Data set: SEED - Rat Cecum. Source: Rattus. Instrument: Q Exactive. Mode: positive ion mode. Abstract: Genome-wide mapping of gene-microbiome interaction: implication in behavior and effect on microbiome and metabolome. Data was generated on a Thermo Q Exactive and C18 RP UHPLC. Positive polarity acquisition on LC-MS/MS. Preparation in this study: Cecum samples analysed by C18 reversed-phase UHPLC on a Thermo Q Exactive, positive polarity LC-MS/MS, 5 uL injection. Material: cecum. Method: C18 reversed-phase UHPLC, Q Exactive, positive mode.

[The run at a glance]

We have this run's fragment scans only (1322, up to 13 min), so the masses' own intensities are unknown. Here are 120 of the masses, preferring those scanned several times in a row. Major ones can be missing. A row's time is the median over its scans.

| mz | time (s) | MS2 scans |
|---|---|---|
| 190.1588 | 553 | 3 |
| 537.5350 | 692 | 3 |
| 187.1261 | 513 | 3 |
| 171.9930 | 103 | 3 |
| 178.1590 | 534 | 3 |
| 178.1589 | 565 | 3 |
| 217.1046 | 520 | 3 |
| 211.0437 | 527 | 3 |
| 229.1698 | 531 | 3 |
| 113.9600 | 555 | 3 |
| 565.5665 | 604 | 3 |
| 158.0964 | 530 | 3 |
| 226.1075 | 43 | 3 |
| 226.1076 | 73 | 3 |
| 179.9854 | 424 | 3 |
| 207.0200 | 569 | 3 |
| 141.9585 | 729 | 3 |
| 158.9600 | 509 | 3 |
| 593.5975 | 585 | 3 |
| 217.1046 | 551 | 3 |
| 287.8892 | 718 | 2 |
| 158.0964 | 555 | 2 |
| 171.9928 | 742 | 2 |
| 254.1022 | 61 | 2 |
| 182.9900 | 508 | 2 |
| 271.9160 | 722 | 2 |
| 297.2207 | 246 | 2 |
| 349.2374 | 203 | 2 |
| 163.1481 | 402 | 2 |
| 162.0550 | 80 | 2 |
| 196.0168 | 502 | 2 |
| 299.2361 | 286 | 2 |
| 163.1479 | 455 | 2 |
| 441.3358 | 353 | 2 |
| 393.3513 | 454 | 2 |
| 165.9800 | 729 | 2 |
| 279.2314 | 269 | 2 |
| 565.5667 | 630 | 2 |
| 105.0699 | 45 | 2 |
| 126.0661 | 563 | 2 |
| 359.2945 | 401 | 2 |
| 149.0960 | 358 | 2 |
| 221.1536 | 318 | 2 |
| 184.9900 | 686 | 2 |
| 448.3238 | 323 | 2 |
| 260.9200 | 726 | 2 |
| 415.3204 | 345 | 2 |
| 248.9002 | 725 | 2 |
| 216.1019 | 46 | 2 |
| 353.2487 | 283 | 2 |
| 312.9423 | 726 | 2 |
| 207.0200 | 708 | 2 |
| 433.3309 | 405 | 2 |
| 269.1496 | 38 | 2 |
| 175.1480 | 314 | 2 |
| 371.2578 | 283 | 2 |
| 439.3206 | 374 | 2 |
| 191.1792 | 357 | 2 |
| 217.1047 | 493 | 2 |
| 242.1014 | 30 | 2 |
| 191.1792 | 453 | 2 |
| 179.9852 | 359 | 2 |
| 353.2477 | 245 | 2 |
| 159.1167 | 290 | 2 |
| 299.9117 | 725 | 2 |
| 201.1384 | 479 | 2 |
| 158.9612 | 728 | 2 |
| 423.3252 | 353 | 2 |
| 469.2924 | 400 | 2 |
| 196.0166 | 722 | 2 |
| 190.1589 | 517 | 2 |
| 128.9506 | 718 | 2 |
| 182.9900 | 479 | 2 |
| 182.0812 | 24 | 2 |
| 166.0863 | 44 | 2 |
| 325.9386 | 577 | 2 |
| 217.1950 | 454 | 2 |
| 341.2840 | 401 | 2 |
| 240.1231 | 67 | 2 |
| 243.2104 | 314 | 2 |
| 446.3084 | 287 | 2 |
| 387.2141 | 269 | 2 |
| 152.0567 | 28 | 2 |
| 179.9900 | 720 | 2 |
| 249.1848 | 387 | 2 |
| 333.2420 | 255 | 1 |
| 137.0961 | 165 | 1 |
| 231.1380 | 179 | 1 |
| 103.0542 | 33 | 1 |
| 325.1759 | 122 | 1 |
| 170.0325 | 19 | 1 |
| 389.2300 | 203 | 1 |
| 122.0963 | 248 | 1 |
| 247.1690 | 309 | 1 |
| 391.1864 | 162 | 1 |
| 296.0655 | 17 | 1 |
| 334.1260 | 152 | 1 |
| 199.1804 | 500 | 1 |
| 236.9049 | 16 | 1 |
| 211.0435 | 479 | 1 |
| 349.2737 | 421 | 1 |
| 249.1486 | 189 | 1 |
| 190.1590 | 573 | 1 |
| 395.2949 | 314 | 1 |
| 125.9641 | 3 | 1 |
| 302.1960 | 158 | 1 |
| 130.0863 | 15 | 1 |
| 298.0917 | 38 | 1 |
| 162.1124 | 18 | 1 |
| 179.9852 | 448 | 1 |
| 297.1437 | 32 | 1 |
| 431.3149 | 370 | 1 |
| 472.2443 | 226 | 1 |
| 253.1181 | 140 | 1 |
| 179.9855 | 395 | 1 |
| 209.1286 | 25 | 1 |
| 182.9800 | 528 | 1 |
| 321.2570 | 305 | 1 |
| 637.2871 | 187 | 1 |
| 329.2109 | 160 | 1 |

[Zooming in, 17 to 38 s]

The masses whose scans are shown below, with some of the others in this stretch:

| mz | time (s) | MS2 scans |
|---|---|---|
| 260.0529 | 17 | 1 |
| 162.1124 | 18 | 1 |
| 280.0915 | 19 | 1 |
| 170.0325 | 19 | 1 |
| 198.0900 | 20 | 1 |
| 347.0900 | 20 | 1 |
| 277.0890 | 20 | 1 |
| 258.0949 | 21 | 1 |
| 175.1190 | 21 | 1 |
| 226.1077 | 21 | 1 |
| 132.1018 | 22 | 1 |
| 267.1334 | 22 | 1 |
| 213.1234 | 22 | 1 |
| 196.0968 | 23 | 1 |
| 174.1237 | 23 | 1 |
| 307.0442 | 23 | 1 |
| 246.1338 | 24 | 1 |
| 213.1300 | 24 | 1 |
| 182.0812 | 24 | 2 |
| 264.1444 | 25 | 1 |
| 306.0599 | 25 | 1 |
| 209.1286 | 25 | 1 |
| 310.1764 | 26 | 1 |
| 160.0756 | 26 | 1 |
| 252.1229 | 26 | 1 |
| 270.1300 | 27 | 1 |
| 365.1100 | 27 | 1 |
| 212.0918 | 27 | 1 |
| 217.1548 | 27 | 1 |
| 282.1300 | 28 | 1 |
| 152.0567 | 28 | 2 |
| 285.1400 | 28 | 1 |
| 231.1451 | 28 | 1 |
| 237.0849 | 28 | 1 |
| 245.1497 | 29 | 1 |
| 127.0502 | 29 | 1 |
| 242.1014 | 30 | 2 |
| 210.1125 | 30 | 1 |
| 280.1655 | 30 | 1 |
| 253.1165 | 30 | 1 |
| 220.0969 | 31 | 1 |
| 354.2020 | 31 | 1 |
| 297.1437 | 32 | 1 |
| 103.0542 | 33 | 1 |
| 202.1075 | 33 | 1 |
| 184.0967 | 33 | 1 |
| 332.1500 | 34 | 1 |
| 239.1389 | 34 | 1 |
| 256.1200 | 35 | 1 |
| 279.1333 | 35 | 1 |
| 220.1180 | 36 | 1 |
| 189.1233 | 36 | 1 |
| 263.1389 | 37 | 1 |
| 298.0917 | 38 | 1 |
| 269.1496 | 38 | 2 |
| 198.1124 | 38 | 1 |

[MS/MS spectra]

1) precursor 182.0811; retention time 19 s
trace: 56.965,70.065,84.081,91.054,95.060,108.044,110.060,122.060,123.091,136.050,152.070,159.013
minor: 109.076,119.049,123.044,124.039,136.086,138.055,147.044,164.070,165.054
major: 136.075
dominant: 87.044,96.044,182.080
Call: Ion formula C9H12NO3+; adduct and structure open.
Structure candidates for C9H11NO3 [M+H]+, most likely first: 0.06 4-(4-oxo-1-pyridinyl)butanoic acid, O=C(O)CCCn1ccc(=O)cc1; 0.04 4-(2-oxo-1-pyridinyl)butanoic acid, O=C(O)CCCn1ccccc1=O; 0.04 O=C([O-])CCC[n+]1cccc(O)c1 (in silico); 0.86 not listed
Fragment ions: m/z 87.044 C4H7O2+ loss of C5H5NO; m/z 96.044 C5H6NO+ loss of C4H6O2; m/z 119.049 C8H7O+ loss of CH5NO2; m/z 123.044 C7H7O2+ loss of C2H5NO; m/z 124.039 C6H6NO2+ loss of C3H6O; m/z 136.075 C8H10NO+ loss of CH2O2; m/z 138.055 C7H8NO2+ loss of C2H4O; m/z 147.044 C9H7O2+ loss of H2O + NH3; m/z 164.070 C9H10NO2+ loss of H2O; m/z 165.054 C9H9O3+ loss of NH3; m/z 182.080 precursor

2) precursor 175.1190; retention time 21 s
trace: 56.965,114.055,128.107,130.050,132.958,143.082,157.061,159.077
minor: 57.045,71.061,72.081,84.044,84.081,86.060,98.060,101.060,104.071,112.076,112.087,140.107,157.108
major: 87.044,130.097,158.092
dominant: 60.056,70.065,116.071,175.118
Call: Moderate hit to Arginine, C(CCNC(=N)N)C(N)C(=O)O; C6H14N4O2 as [M+H]+. The formula is firmer than the structure.
Fragment ions: m/z 70.065 C4H8N+; m/z 72.081 C4H10N+; m/z 112.087 C5H10N3+ loss of CH5NO2; m/z 116.071 C5H10NO2+ loss of CH5N3; m/z 130.097 C5H12N3O+ loss of CH3NO; m/z 157.108 C6H13N4O+ loss of H2O; m/z 158.092 C6H12N3O2+ loss of NH3; m/z 175.118 precursor

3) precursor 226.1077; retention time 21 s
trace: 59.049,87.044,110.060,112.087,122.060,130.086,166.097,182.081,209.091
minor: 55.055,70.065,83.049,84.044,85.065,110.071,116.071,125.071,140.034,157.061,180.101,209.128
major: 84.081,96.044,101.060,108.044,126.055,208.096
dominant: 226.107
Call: C11H16NO4+; most likely C11H15NO4 as [M+H]+. No structure assigned.
Fragment ions: m/z 55.055 C4H7+; m/z 59.049 C3H7O+; m/z 70.065 C4H8N+; m/z 83.049 C5H7O+; m/z 84.044 C4H6NO+; m/z 84.081 C5H10N+; m/z 85.065 C5H9O+; m/z 87.044 C4H7O2+; m/z 96.044 C5H6NO+; m/z 101.060 C5H9O2+; m/z 108.044 C6H6NO+; m/z 110.060 C6H8NO+; m/z 116.071 C5H10NO2+; m/z 122.060 C7H8NO+; m/z 126.055 C6H8NO2+; m/z 130.086 C6H12NO2+ loss of C5H4O2; m/z 140.034 C6H6NO3+ loss of C5H10O; m/z 182.081 C9H12NO3+ loss of C2H4O; m/z 226.107 precursor

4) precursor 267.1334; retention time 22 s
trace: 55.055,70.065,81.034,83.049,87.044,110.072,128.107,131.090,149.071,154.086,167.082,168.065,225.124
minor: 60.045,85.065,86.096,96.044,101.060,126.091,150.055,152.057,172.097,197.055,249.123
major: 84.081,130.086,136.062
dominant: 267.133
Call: Ion formula C13H19N2O4+; adduct and structure open. Another ion of the same compound would help confirm this.
Fragment ions: m/z 55.055 C4H7+; m/z 60.045 C2H6NO+; m/z 70.065 C4H8N+; m/z 84.081 C5H10N+; m/z 85.065 C5H9O+; m/z 86.096 C5H12N+; m/z 96.044 C5H6NO+; m/z 101.060 C5H9O2+; m/z 126.091 C7H12NO+; m/z 130.086 C6H12NO2+; m/z 149.071 C8H9N2O+; m/z 150.055 C8H8NO2+; m/z 167.082 C8H11N2O2+; m/z 172.097 C8H14NO3+ loss of C5H5NO; m/z 197.055 C8H9N2O4+ loss of C5H10; m/z 225.124 C11H17N2O3+ loss of C2H2O; m/z 249.123 C13H17N2O3+ loss of H2O; m/z 267.133 precursor

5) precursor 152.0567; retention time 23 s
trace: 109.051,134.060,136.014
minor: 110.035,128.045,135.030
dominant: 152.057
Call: Ion formula C5H6N5O+; adduct and structure open. Likely class: Imidazopyrimidines.
Fragment ions: m/z 109.051 C4H5N4+ loss of HNCO; m/z 110.035 C4H4N3O+ loss of CH2N2; m/z 135.030 C5H3N4O+ loss of NH3; m/z 152.057 precursor

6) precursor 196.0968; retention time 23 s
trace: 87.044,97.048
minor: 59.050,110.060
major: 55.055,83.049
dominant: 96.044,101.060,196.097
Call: Ion formula C10H14NO3+; adduct and structure open.
Structure candidates for C10H13NO3 [M+H]+, most likely first: 0.14 5-(4-oxo-1-pyridinyl)pentanoic acid, O=C(O)CCCCn1ccc(=O)cc1; 0.03 O=C([O-])CCCC[n+]1cccc(O)c1 (in silico); 0.83 not listed
Fragment ions: m/z 55.055 C4H7+; m/z 59.050 C3H7O+; m/z 83.049 C5H7O+; m/z 96.044 C5H6NO+; m/z 101.060 C5H9O2+ loss of C5H5NO; m/z 110.060 C6H8NO+ loss of C4H6O2; m/z 196.097 precursor

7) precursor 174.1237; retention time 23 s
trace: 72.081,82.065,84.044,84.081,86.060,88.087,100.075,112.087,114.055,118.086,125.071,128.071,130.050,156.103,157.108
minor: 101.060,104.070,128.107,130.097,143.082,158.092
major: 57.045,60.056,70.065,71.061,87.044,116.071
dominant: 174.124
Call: C7H16N3O2+; most likely C7H15N3O2 as [M+H]+. No structure assigned.
Structure candidates for C7H15N3O2 [M+H]+, most likely first: 0.21 CN=C(NC)NCCCC(=O)O (in silico); 0.79 not listed
Fragment ions: m/z 57.045 C2H5N2+; m/z 70.065 C4H8N+; m/z 71.061 C3H7N2+; m/z 72.081 C4H10N+; m/z 82.065 C5H8N+ loss of C2H8N2O2; m/z 84.044 C4H6NO+ loss of C3H10N2O; m/z 84.081 C5H10N+ loss of C2H6N2O2; m/z 86.060 C4H8NO+ loss of C3H8N2O; m/z 87.044 C4H7O2+ loss of C3H9N3; m/z 88.087 C3H10N3+ loss of C4H6O2; m/z 100.075 C5H10NO+ loss of C2H6N2O; m/z 101.060 C5H9O2+ loss of C2H7N3; m/z 104.070 C4H10NO2+ loss of C3H6N2; m/z 112.087 C5H10N3+ loss of C2H6O2; m/z 114.055 C5H8NO2+ loss of C2H8N2; m/z 116.071 C5H10NO2+ loss of C2H6N2; m/z 118.086 C5H12NO2+ loss of C2H4N2; m/z 125.071 C6H9N2O+; m/z 128.071 C6H10NO2+ loss of CH6N2; m/z 130.097 C5H12N3O+ loss of C2H4O; m/z 143.082 C6H11N2O2+ loss of CH5N; m/z 158.092 C6H12N3O2+ loss of CH4; m/z 174.124 precursor

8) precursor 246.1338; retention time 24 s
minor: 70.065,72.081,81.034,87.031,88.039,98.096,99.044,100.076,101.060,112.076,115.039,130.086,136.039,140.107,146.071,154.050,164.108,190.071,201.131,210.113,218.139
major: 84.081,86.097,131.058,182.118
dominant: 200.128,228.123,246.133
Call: Ion formula C11H20NO5+; adduct and structure open.
Fragment ions: m/z 70.065 C4H8N+; m/z 72.081 C4H10N+; m/z 81.034 C5H5O+; m/z 84.081 C5H10N+; m/z 86.097 C5H12N+; m/z 88.039 C3H6NO2+; m/z 98.096 C6H12N+; m/z 99.044 C5H7O2+; m/z 100.076 C5H10NO+; m/z 101.060 C5H9O2+; m/z 112.076 C6H10NO+; m/z 115.039 C5H7O3+; m/z 130.086 C6H12NO2+; m/z 140.107 C8H14NO+; m/z 164.108 C10H14NO+; m/z 182.118 C10H16NO2+ loss of CH2O2 + H2O; m/z 190.071 C7H12NO5+ loss of C4H8; m/z 200.128 C10H18NO3+ loss of CH2O2; m/z 210.113 C11H16NO3+ loss of 2 H2O; m/z 218.139 C10H20NO4+ loss of CO; m/z 228.123 C11H18NO4+ loss of H2O; m/z 246.133 precursor

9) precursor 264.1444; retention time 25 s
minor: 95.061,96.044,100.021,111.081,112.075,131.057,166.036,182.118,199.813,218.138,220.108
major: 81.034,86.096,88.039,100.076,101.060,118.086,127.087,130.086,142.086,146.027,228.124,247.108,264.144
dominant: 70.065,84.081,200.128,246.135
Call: C11H22NO6+; most likely C11H21NO6 as [M+H]+. No structure assigned.
Structure candidates for C11H21NO6 [M+H]+, most likely first: 0.12 CC(C)C(NCC(=O)C(O)C(O)C(C)O)C(=O)O (in silico); 0.03 CC(C)C(NCC1(O)OC(C)C(O)C1O)C(=O)O (in silico); 0.85 not listed
Fragment ions: m/z 70.065 C4H8N+; m/z 81.034 C5H5O+; m/z 84.081 C5H10N+; m/z 86.096 C5H12N+; m/z 88.039 C3H6NO2+; m/z 96.044 C5H6NO+; m/z 100.076 C5H10NO+; m/z 101.060 C5H9O2+; m/z 111.081 C7H11O+; m/z 112.075 C6H10NO+; m/z 118.086 C5H12NO2+; m/z 130.086 C6H12NO2+; m/z 142.086 C7H12NO2+; m/z 182.118 C10H16NO2+; m/z 200.128 C10H18NO3+ loss of CH2O2 + H2O; m/z 218.138 C10H20NO4+ loss of CH2O2; m/z 228.124 C11H18NO4+ loss of 2 H2O; m/z 246.135 C11H20NO5+ loss of H2O; m/z 264.144 precursor

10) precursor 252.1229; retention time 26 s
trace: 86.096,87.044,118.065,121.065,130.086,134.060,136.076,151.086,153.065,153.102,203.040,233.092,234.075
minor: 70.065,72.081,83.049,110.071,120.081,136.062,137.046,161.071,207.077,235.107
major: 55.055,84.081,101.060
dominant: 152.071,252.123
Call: Ion formula C13H18NO4+; adduct and structure open.
Fragment ions: m/z 55.055 C4H7+; m/z 70.065 C4H8N+; m/z 72.081 C4H10N+; m/z 83.049 C5H7O+; m/z 84.081 C5H10N+; m/z 87.044 C4H7O2+; m/z 101.060 C5H9O2+; m/z 118.065 C8H8N+; m/z 120.081 C8H10N+; m/z 121.065 C8H9O+; m/z 134.060 C8H8NO+; m/z 136.076 C8H10NO+; m/z 152.071 C8H10NO2+; m/z 252.123 precursor

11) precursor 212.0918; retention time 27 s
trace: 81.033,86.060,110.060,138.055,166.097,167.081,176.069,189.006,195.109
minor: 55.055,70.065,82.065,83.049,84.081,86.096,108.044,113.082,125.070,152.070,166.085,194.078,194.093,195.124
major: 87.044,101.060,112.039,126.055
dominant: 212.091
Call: C10H14NO4+; most likely C10H13NO4 as [M+H]+. No structure assigned.
Fragment ions: m/z 55.055 C4H7+; m/z 70.065 C4H8N+; m/z 81.033 C5H5O+; m/z 82.065 C5H8N+; m/z 83.049 C5H7O+; m/z 84.081 C5H10N+; m/z 86.060 C4H8NO+; m/z 87.044 C4H7O2+; m/z 101.060 C5H9O2+; m/z 108.044 C6H6NO+; m/z 110.060 C6H8NO+; m/z 112.039 C5H6NO2+; m/z 126.055 C6H8NO2+ loss of C4H6O2; m/z 138.055 C7H8NO2+ loss of C3H6O2; m/z 152.070 C8H10NO2+ loss of C2H4O2; m/z 166.085 C9H12NO2+ loss of CH2O2; m/z 212.091 precursor

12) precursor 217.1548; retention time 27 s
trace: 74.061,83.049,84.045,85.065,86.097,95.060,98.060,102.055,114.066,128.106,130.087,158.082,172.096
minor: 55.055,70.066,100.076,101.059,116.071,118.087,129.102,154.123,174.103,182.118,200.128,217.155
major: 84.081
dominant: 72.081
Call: C10H21N2O3+; most likely C10H20N2O3 as [M+H]+. No structure assigned.
Fragment ions: m/z 55.055 C4H7+; m/z 70.066 C4H8N+; m/z 72.081 C4H10N+; m/z 84.081 C5H10N+; m/z 100.076 C5H10NO+; m/z 101.059 C5H9O2+; m/z 116.071 C5H10NO2+; m/z 118.087 C5H12NO2+ loss of C5H9NO; m/z 129.102 C6H13N2O+ loss of C4H8O2; m/z 154.123 C9H16NO+ loss of CH5NO2; m/z 182.118 C10H16NO2+ loss of H2O + NH3; m/z 200.128 C10H18NO3+ loss of NH3; m/z 217.155 precursor

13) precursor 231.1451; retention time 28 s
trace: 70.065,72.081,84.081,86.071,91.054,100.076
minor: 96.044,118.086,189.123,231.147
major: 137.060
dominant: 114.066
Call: C9H19N4O3+; most likely C9H18N4O3 as [M+H]+. No structure assigned. Likely class: Carboxylic acids and derivatives.
Structure candidates for C9H18N4O3 [M+H]+, most likely first: 0.39 CC(C)C(NC(=O)CN(C)C(=N)N)C(=O)O; 0.07 CC(NC(=N)N)C(=O)NC(C(=O)O)C(C)C (in silico); 0.54 not listed
Fragment ions: m/z 96.044 C5H6NO+; m/z 114.066 C4H8N3O+; m/z 118.086 C5H12NO2+; m/z 189.123 C8H17N2O3+ loss of CH2N2; m/z 231.147 precursor

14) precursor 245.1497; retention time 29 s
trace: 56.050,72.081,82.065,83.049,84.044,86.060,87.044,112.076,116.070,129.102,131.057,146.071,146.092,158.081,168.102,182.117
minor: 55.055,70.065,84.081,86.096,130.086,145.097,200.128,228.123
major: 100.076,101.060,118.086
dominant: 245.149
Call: Ion formula C11H21N2O4+; adduct and structure open. Likely class: Carboxylic acids and derivatives.
Fragment ions: m/z 55.055 C4H7+; m/z 56.050 C3H6N+; m/z 70.065 C4H8N+; m/z 72.081 C4H10N+; m/z 82.065 C5H8N+; m/z 83.049 C5H7O+; m/z 84.044 C4H6NO+; m/z 84.081 C5H10N+; m/z 86.060 C4H8NO+; m/z 86.096 C5H12N+; m/z 87.044 C4H7O2+; m/z 100.076 C5H10NO+; m/z 101.060 C5H9O2+; m/z 112.076 C6H10NO+; m/z 116.070 C5H10NO2+; m/z 118.086 C5H12NO2+; m/z 129.102 C6H13N2O+; m/z 130.086 C6H12NO2+; m/z 145.097 C6H13N2O2+; m/z 158.081 C7H12NO3+ loss of C4H9NO; m/z 168.102 C9H14NO2+ loss of C2H7NO2; m/z 182.117 C10H16NO2+ loss of CH5NO2; m/z 200.128 C10H18NO3+ loss of CH3NO; m/z 228.123 C11H18NO4+ loss of NH3; m/z 245.149 precursor

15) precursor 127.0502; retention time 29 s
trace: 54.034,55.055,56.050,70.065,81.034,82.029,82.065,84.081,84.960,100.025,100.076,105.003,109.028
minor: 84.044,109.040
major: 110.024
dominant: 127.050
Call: Level 2: Thymine | C5H6N2O2 | [M+H]+ | Cc1cnc(O)nc1O No standard was run, so an isomer is possible.
Fragment ions: m/z 54.034 C3H4N+ loss of C2H3NO2; m/z 56.050 C3H6N+ loss of C2HNO2; m/z 82.029 C4H4NO+ loss of CH3NO; m/z 84.044 C4H6NO+ loss of HNCO; m/z 109.040 C5H5N2O+ loss of H2O; m/z 110.024 C5H4NO2+ loss of NH3; m/z 127.050 precursor

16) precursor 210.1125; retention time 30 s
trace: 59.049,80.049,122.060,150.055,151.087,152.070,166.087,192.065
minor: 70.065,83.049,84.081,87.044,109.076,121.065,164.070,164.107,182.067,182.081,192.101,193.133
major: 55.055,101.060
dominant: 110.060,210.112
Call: Ion formula C11H16NO3+; adduct and structure open.
Fragment ions: m/z 55.055 C4H7+; m/z 70.065 C4H8N+; m/z 83.049 C5H7O+; m/z 84.081 C5H10N+; m/z 87.044 C4H7O2+; m/z 101.060 C5H9O2+; m/z 110.060 C6H8NO+; m/z 121.065 C8H9O+ loss of C3H7NO2; m/z 164.070 C9H10NO2+ loss of C2H6O; m/z 164.107 C10H14NO+ loss of CH2O2; m/z 182.081 C9H12NO3+ loss of C2H4; m/z 192.101 C11H14NO2+ loss of H2O; m/z 210.112 precursor

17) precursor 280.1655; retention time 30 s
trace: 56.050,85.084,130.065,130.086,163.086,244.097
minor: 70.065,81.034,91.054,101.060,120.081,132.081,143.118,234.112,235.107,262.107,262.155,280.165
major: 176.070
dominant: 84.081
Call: Ion formula C14H22N3O3+; adduct and structure open.
Fragment ions: m/z 70.065 C4H8N+; m/z 81.034 C5H5O+; m/z 84.081 C5H10N+; m/z 91.054 C7H7+; m/z 101.060 C5H9O2+; m/z 120.081 C8H10N+; m/z 132.081 C9H10N+; m/z 143.118 C7H15N2O+; m/z 176.070 C10H10NO2+; m/z 234.112 C13H16NO3+ loss of CH6N2; m/z 235.107 C12H15N2O3+ loss of C2H7N; m/z 262.155 C14H20N3O2+ loss of H2O; m/z 280.165 precursor

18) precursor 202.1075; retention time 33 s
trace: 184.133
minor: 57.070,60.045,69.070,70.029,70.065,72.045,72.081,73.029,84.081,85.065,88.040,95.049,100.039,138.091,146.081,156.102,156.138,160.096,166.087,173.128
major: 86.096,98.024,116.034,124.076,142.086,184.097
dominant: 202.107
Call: Ion formula C9H16NO4+; adduct and structure open. Likely class: Organooxygen compounds.
Fragment ions: m/z 57.070 C4H9+; m/z 60.045 C2H6NO+; m/z 69.070 C5H9+; m/z 70.029 C3H4NO+; m/z 70.065 C4H8N+; m/z 72.045 C3H6NO+; m/z 72.081 C4H10N+; m/z 73.029 C3H5O2+; m/z 84.081 C5H10N+; m/z 85.065 C5H9O+; m/z 86.096 C5H12N+; m/z 88.040 C3H6NO2+; m/z 95.049 C6H7O+; m/z 98.024 C4H4NO2+; m/z 100.039 C4H6NO2+; m/z 116.034 C4H6NO3+ loss of C5H10O; m/z 124.076 C7H10NO+ loss of C2H6O3; m/z 138.091 C8H12NO+ loss of CH2O2 + H2O; m/z 142.086 C7H12NO2+ loss of C2H4O2; m/z 146.081 C6H12NO3+ loss of C3H4O; m/z 156.102 C8H14NO2+ loss of CH2O2; m/z 160.096 C7H14NO3+ loss of C2H2O; m/z 166.087 C9H12NO2+ loss of 2 H2O; m/z 184.097 C9H14NO3+ loss of H2O; m/z 202.107 precursor

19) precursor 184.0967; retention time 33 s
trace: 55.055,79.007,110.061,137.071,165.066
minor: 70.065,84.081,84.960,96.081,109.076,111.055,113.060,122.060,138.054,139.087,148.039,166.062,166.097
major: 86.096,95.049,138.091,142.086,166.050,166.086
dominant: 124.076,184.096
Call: Ion formula C9H14NO3+; adduct and structure open.
Fragment ions: m/z 70.065 C4H8N+; m/z 84.081 C5H10N+; m/z 86.096 C5H12N+ loss of C4H2O3; m/z 95.049 C6H7O+ loss of C3H7NO2; m/z 96.081 C6H10N+ loss of C3H4O3; m/z 113.060 C6H9O2+ loss of C3H5NO; m/z 122.060 C7H8NO+ loss of C2H6O2; m/z 124.076 C7H10NO+ loss of C2H4O2; m/z 138.054 C7H8NO2+ loss of C2H6O; m/z 138.091 C8H12NO+ loss of CH2O2; m/z 142.086 C7H12NO2+ loss of C2H2O; m/z 166.086 C9H12NO2+ loss of H2O; m/z 184.096 precursor

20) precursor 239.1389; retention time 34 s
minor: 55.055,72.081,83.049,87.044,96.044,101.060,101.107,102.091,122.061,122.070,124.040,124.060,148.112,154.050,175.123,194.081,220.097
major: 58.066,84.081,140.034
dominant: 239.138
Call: Ion formula C12H19N2O3+; adduct and structure open.
Fragment ions: m/z 55.055 C4H7+; m/z 58.066 C3H8N+; m/z 72.081 C4H10N+; m/z 83.049 C5H7O+; m/z 84.081 C5H10N+; m/z 87.044 C4H7O2+; m/z 96.044 C5H6NO+; m/z 101.060 C5H9O2+; m/z 101.107 C5H13N2+; m/z 102.091 C5H12NO+; m/z 122.061 C7H8NO+; m/z 124.040 C6H6NO2+; m/z 140.034 C6H6NO3+ loss of C6H13N; m/z 148.112 C10H14N+ loss of C2H5NO3; m/z 154.050 C7H8NO3+ loss of C5H11N; m/z 175.123 C11H15N2+ loss of CH2O2 + H2O; m/z 194.081 C10H12NO3+ loss of C2H7N; m/z 239.138 precursor

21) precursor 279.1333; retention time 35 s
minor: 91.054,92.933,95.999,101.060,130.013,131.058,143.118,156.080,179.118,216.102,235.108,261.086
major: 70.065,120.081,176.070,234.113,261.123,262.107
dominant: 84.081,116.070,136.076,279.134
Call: [M+H]+ of C14H18N2O4. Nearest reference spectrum tyrosyl-proline, NC(Cc1ccc(O)cc1)C(=O)N1CCCC1C(=O)O; the fit is partial, so an isomer is as likely.
Fragment ions: m/z 70.065 C4H8N+; m/z 84.081 C5H10N+; m/z 91.054 C7H7+; m/z 116.070 C5H10NO2+; m/z 120.081 C8H10N+; m/z 136.076 C8H10NO+; m/z 156.080 C11H10N+; m/z 176.070 C10H10NO2+; m/z 216.102 C13H14NO2+ loss of CH5NO2; m/z 234.113 C13H16NO3+ loss of CH3NO; m/z 262.107 C14H16NO4+ loss of NH3; m/z 279.134 precursor

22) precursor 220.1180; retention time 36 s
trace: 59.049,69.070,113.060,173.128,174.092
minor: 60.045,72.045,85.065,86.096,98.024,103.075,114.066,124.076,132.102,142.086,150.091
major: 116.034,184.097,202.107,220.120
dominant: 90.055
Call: Level 2: pantothenic acid | C9H17NO5 | [M+H]+ | CC(C)(CO)C(O)C(=O)NCCC(=O)O Stereochemistry is not determined.
Fragment ions: m/z 59.049 C3H7O+; m/z 69.070 C5H9+; m/z 72.045 C3H6NO+; m/z 85.065 C5H9O+; m/z 86.096 C5H12N+; m/z 90.055 C3H8NO2+; m/z 98.024 C4H4NO2+; m/z 103.075 C5H11O2+ (piece *C(O)C(C)(C)CO); m/z 113.060 C6H9O2+; m/z 116.034 C4H6NO3+ (piece *C(=O)NCCC(=O)O); m/z 124.076 C7H10NO+; m/z 142.086 C7H12NO2+ loss of C2H6O3; m/z 184.097 C9H14NO3+ loss of 2 H2O; m/z 202.107 C9H16NO4+ loss of H2O; m/z 220.120 precursor

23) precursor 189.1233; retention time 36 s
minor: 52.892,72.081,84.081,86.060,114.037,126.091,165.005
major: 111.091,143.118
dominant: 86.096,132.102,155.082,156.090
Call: C8H17N2O3+; most likely C8H16N2O3 as [M+H]+. No structure assigned.
Structure candidates for C8H16N2O3 [M+H]+, most likely first: 0.15 Gly-Ile, CCC(C)C(NC(=O)CN)C(=O)O; 0.12 Gly-Leu, CC(C)CC(NC(=O)CN)C(=O)O; 0.73 not listed
Fragment ions: m/z 72.081 C4H10N+; m/z 84.081 C5H10N+; m/z 86.060 C4H8NO+; m/z 86.096 C5H12N+; m/z 111.091 C6H11N2+ loss of C2H6O3; m/z 126.091 C7H12NO+ loss of CH5NO2; m/z 132.102 C6H14NO2+ loss of C2H3NO; m/z 143.118 C7H15N2O+ loss of CH2O2; m/z 155.082 C7H11N2O2+

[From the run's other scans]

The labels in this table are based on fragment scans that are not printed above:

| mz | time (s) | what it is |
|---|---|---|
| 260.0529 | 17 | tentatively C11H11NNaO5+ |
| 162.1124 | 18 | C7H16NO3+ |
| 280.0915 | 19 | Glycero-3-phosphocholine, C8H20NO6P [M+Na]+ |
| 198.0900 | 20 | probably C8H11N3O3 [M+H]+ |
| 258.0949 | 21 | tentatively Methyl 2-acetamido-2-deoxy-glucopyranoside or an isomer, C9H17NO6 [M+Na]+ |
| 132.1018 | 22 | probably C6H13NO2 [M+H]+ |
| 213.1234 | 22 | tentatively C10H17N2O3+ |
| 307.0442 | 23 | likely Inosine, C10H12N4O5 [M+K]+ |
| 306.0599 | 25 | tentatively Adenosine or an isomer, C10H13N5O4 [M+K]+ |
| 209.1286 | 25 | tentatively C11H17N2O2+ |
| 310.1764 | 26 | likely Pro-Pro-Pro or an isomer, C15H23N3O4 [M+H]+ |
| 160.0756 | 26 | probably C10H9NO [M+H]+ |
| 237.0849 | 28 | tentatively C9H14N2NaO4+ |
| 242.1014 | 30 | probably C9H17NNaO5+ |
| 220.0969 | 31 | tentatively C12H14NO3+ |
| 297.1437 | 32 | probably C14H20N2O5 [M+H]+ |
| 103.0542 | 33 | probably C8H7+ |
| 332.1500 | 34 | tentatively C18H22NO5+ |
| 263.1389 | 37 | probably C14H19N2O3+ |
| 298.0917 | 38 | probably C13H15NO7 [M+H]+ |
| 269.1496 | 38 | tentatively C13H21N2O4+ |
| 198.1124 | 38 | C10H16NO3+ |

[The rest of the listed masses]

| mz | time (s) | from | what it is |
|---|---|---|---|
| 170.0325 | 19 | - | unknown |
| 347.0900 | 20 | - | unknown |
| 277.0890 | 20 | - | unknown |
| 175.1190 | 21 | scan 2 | tentatively Arginine or an isomer, C6H14N4O2 [M+H]+ |
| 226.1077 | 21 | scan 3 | probably C11H15NO4 [M+H]+ |
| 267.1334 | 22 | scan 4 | probably C13H19N2O4+ |
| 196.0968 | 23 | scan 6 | C10H14NO3+ |
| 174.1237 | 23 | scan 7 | probably C7H15N3O2 [M+H]+ |
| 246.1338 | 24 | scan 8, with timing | probably [M+H-H2O]+ of the molecule that gives 264.1444 (C11H21NO6) |
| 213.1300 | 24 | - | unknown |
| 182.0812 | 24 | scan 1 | C9H12NO3+ |
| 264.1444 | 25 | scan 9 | probably C11H21NO6 [M+H]+ |
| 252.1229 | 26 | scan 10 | C13H18NO4+ |
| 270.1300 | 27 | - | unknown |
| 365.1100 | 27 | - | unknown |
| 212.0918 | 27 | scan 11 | probably C10H13NO4 [M+H]+ |
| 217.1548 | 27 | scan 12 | probably C10H20N2O3 [M+H]+ |
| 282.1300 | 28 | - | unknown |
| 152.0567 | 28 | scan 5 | C5H6N5O+ |
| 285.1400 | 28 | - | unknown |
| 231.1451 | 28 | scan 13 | probably C9H18N4O3 [M+H]+ |
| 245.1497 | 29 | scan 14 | C11H21N2O4+ |
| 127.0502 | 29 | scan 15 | putatively Thymine, C5H6N2O2 [M+H]+ |
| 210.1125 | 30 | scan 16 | C11H16NO3+ |
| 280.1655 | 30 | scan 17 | C14H22N3O3+ |
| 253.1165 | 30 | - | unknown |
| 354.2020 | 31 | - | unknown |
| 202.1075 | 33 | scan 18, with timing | probably [M+H-H2O]+ of the molecule that gives 220.1180 (putatively pantothenic acid) |
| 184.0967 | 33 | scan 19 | C9H14NO3+ |
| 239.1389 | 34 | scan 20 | C12H19N2O3+ |
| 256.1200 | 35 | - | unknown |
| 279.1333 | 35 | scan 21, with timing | tentatively tyrosyl-proline or an isomer, C14H18N2O4 [M+H]+, though it may just be [M+H-H2O]+ of the molecule that gives 297.1437 (C14H20N2O5) |
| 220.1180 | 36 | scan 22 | putatively pantothenic acid, C9H17NO5 [M+H]+ |
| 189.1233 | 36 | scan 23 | probably C8H16N2O3 [M+H]+ |

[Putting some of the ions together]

- At 25 s, 2 masses probably come from one molecule, C11H21NO6: 264.1444 [M+H]+ and 246.1338 [M+H-H2O]+.
- At 36 s, 2 masses probably come from one molecule, putatively pantothenic acid (C9H17NO5): 220.1180 [M+H]+ and 202.1075 [M+H-H2O]+.